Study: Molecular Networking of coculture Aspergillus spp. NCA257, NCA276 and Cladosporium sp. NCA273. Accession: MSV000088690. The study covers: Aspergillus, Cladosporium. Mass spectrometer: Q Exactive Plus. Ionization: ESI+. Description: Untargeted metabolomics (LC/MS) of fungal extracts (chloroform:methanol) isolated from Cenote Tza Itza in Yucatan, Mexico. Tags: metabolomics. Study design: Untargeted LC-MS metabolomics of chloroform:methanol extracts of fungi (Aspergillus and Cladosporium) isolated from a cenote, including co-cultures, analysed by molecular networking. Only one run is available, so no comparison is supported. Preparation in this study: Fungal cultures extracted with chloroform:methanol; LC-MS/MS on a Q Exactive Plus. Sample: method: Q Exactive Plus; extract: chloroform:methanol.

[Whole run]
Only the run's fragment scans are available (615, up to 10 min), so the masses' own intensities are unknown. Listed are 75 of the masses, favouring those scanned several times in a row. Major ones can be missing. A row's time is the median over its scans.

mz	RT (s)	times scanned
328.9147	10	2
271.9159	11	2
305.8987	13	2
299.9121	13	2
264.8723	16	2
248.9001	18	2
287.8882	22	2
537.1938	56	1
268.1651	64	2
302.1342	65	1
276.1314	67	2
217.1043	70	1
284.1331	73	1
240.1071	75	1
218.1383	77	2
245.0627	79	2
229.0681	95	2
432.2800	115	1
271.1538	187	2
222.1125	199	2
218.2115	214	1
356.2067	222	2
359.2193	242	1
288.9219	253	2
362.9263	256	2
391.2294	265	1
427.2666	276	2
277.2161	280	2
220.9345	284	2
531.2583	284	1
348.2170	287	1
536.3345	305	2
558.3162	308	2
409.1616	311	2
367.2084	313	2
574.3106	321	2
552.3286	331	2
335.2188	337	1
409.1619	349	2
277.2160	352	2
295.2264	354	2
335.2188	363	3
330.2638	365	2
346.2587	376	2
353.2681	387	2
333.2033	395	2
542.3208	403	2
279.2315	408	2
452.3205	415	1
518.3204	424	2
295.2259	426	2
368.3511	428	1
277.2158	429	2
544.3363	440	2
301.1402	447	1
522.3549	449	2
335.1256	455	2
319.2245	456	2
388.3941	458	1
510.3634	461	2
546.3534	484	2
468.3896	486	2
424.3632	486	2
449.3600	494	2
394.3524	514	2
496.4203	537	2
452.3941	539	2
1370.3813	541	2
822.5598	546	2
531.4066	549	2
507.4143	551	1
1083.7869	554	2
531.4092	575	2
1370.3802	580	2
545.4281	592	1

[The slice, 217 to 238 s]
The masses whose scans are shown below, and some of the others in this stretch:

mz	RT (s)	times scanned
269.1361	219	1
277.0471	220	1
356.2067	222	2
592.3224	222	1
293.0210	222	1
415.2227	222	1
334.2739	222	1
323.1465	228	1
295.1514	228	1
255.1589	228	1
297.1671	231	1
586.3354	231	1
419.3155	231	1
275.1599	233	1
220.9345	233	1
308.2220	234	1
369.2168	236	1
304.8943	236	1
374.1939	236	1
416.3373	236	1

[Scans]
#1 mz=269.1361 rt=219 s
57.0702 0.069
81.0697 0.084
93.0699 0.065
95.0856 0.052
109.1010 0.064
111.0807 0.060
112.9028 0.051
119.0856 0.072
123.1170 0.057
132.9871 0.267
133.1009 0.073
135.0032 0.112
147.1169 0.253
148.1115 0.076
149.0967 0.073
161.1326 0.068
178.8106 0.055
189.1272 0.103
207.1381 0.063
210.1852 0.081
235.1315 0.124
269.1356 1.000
Ion formula probably C12H22NaO5+. The call may need more than this one scan.

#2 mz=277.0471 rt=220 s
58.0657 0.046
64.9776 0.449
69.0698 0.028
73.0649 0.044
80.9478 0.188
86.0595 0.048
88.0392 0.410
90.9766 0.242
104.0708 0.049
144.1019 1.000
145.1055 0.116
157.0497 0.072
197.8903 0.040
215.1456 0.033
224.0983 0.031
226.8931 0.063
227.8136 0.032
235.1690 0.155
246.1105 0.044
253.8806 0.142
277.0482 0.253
Low-mass fragments fit 88.0392 C3H6NO2+.

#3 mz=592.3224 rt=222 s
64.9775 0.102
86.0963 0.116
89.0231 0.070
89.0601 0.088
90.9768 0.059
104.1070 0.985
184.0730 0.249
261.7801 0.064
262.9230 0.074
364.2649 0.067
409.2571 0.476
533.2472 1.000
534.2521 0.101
Mass differences fit C3H9N to 533.2472. Low-mass fragments fit 104.1070 C5H14NO+, 89.0601 C4H9O2+, 89.0231 C3H5O3+, 86.0963 C5H12N+. Ranked ion formulas (unconfirmed): C30H46N3O9+, score 0.16.

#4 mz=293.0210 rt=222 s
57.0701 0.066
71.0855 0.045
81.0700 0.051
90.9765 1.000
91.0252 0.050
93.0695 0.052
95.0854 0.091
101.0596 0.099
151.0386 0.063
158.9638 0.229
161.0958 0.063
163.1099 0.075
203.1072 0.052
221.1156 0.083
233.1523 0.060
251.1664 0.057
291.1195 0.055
Low-mass fragments fit 81.0700 C6H9+, 57.0701 C4H9+.

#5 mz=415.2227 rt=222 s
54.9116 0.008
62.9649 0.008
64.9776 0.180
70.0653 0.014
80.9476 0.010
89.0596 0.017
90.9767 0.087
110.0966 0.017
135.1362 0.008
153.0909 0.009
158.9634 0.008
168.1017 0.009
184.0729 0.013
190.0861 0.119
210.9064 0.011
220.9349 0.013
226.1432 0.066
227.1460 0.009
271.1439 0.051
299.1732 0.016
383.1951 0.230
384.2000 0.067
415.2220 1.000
Ion formula probably C23H31N2O5+. (p = 0.74).
Possible structures for C23H30N2O5 [M+H]+ (probability):
  CCC1CN2CCC3(C(=O)Nc4cccc(OC)c43)C2CC1C(=COC)C(=O)OC (0.13)
  something else (0.87)
Assigned peaks:
  m/z 70.0653 C4H8N+
  m/z 110.0966 C7H12N+
  m/z 190.0861 C11H12NO2+
  m/z 226.1432 C12H20NO3+ (C11H11NO2 lost)
  m/z 271.1439 C16H19N2O2+ (C7H12O3 lost)
  m/z 383.1951 C22H27N2O4+ (CH4O lost)
  m/z 415.2220 C23H31N2O5+ (precursor)

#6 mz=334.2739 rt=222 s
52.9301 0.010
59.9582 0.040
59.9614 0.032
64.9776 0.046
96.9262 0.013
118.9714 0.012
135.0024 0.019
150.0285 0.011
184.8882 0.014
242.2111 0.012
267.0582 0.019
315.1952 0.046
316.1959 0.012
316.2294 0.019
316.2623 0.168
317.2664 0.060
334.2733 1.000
Ion formula C21H36NO2+; adduct and structure open.

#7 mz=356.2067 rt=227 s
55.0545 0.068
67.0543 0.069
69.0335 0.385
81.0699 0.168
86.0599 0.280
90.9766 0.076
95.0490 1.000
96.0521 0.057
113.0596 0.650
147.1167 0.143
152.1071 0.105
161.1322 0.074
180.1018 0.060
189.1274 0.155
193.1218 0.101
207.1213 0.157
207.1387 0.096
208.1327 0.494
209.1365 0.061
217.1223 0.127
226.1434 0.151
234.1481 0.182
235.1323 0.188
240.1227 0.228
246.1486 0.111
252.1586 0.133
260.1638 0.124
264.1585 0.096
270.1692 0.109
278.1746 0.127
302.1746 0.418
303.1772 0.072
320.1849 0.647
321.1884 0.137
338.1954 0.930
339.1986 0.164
Ion formula C18H30NO6+; adduct and structure open. (p = 0.99).
Assigned peaks:
  m/z 55.0545 C4H7+
  m/z 67.0543 C5H7+
  m/z 69.0335 C4H5O+
  m/z 81.0699 C6H9+
  m/z 86.0599 C4H8NO+
  m/z 95.0490 C6H7O+
  m/z 113.0596 C6H9O2+
  m/z 147.1167 C11H15+
  m/z 152.1071 C9H14NO+
  m/z 161.1322 C12H17+ (C6H13NO6 lost)
  m/z 180.1018 C10H14NO2+ (C8H16O4 lost)
  m/z 189.1274 C13H17O+ (C5H13NO5 lost)
  m/z 193.1218 C12H17O2+ (C6H13NO4 lost)
  m/z 207.1387 C13H19O2+ (C5H11NO4 lost)
  m/z 208.1327 C12H18NO2+ (C6H12O4 lost)
  m/z 226.1434 C12H20NO3+ (C6H10O3 lost)
  m/z 234.1481 C14H20NO2+ (C4H10O4 lost)
  m/z 235.1323 C14H19O3+ (C4H11NO3 lost)
  m/z 240.1227 C12H18NO4+ (C6H12O2 lost)
  m/z 246.1486 C15H20NO2+
  m/z 252.1586 C14H22NO3+ (C4H8O3 lost)
  m/z 260.1638 C16H22NO2+
  m/z 264.1585 C15H22NO3+ (C3H8O3 lost)
  m/z 270.1692 C14H24NO4+ (C4H6O2 lost)
  m/z 278.1746 C16H24NO3+ (C2H6O3 lost)
  m/z 302.1746 C18H24NO3+ (3 H2O lost)
  m/z 320.1849 C18H26NO4+ (2 H2O lost)
  m/z 338.1954 C18H28NO5+ (H2O lost)

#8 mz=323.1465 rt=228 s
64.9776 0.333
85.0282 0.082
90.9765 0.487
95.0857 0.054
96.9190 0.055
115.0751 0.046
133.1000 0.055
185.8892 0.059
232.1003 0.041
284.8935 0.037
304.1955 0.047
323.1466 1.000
Ion formula probably C15H24NaO6+. Another ion of the same compound would help confirm this.

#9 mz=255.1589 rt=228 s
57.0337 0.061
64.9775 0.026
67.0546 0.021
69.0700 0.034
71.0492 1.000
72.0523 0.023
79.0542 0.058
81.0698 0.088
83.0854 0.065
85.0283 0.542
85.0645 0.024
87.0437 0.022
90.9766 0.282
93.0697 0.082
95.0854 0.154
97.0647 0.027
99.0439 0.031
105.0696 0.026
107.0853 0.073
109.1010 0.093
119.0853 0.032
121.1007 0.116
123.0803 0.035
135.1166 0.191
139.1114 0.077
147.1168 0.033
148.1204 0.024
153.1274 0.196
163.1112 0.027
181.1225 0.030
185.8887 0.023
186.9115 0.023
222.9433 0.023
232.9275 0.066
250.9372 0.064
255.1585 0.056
Ion formula C14H23O4+; adduct and structure open. (p = 0.96).
Assigned peaks:
  m/z 57.0337 C3H5O+ (C11H18O3 lost)
  m/z 71.0492 C4H7O+ (C10H16O3 lost)
  m/z 79.0542 C6H7+ (C8H16O4 lost)
  m/z 81.0698 C6H9+ (C8H14O4 lost)
  m/z 83.0854 C6H11+ (C8H12O4 lost)
  m/z 85.0283 C4H5O2+ (C10H18O2 lost)
  m/z 93.0697 C7H9+ (C7H14O4 lost)
  m/z 95.0854 C7H11+ (C7H12O4 lost)
  m/z 107.0853 C8H11+ (C6H12O4 lost)
  m/z 109.1010 C8H13+ (C6H10O4 lost)
  m/z 121.1007 C9H13+ (C5H10O4 lost)
  m/z 135.1166 C10H15+ (C4H8O4 lost)
  m/z 139.1114 C9H15O+ (C5H8O3 lost)
  m/z 153.1274 C10H17O+ (C4H6O3 lost)
  m/z 255.1585 C14H23O4+ (precursor)

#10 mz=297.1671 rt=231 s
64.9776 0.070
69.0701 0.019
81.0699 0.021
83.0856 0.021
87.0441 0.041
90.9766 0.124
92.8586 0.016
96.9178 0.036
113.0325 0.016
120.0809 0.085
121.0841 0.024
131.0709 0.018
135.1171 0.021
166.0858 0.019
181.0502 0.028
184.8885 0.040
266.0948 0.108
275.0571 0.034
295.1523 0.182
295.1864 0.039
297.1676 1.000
Low-mass fragments fit 135.1171 C10H15+, 131.0709 C6H11O3+, 120.0809 C8H10N+, 87.0441 C4H7O2+, 83.0856 C6H11+, 81.0699 C6H9+, 69.0701 C5H9+.

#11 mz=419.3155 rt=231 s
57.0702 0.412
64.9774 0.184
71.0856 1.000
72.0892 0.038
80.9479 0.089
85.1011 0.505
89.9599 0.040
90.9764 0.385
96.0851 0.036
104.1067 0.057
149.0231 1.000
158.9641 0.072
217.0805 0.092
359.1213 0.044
Ranked ion formulas (unconfirmed): C26H43O4+, score 0.68. Top candidate: [M+H]+ of C26H42O4. Under C26H43O4+: fragment formulas: 149.0231 C8H5O3+, 85.1011 C6H13+, 71.0856 C5H11+, 57.0702 C4H9+.

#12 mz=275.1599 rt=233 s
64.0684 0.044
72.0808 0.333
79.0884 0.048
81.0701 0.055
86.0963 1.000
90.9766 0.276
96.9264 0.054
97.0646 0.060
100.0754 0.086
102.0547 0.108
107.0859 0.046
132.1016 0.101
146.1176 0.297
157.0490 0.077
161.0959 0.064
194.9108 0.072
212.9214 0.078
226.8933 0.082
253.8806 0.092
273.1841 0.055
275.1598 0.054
Ion formula probably C12H23N2O5+. (p = 0.55). Likely class: Carboxylic acids and derivatives.
Assigned peaks:
  m/z 72.0808 C4H10N+
  m/z 81.0701 C6H9+ (C6H14N2O5 lost)
  m/z 86.0963 C5H12N+ (C7H11NO5 lost)
  m/z 97.0646 C6H9O+ (C6H14N2O4 lost)
  m/z 100.0754 C5H10NO+ (C7H13NO4 lost)
  m/z 102.0547 C4H8NO2+ (C8H15NO3 lost)
  m/z 107.0859 C8H11+ (C4H12N2O5 lost)
  m/z 132.1016 C6H14NO2+ (C6H9NO3 lost)
  m/z 146.1176 C7H16NO2+ (C5H7NO3 lost)
  m/z 157.0490 C7H9O4+ (C5H14N2O lost)
  m/z 161.0959 C11H13O+
  m/z 275.1598 C12H23N2O5+ (precursor)

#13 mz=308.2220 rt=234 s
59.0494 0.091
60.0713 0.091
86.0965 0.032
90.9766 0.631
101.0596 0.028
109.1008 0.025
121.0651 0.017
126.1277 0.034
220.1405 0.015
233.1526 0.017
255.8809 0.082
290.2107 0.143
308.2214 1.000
Ion formula probably C18H30NO3+.

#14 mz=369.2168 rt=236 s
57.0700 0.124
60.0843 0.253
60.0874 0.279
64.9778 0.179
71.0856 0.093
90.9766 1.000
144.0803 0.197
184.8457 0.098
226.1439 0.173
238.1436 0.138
Low-mass fragments fit 144.0803 C10H10N+, 71.0856 C5H11+, 57.0700 C4H9+.

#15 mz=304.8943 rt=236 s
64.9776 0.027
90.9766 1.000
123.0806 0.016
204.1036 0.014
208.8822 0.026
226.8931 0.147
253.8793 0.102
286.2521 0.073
Reads as inorganic or metal-containing ion. (p = 0.80)

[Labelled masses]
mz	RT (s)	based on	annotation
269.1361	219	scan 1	tentatively C12H22NaO5+
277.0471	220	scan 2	unknown
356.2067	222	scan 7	C18H30NO6+
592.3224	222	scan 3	unknown
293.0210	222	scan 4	unknown
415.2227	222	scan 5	tentatively C23H31N2O5+
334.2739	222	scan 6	probably C21H36NO2+
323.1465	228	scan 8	tentatively C15H24NaO6+
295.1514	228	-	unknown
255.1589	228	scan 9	C14H23O4+
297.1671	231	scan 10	unknown
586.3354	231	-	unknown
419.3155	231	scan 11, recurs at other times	unknown (perhaps background, or a peak's tail)
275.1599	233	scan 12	tentatively C12H23N2O5+
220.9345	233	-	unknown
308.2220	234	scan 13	tentatively C18H30NO3+
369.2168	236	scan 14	unknown
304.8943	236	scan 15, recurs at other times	probably an inorganic or metal-containing ion (perhaps background, or a peak's tail)
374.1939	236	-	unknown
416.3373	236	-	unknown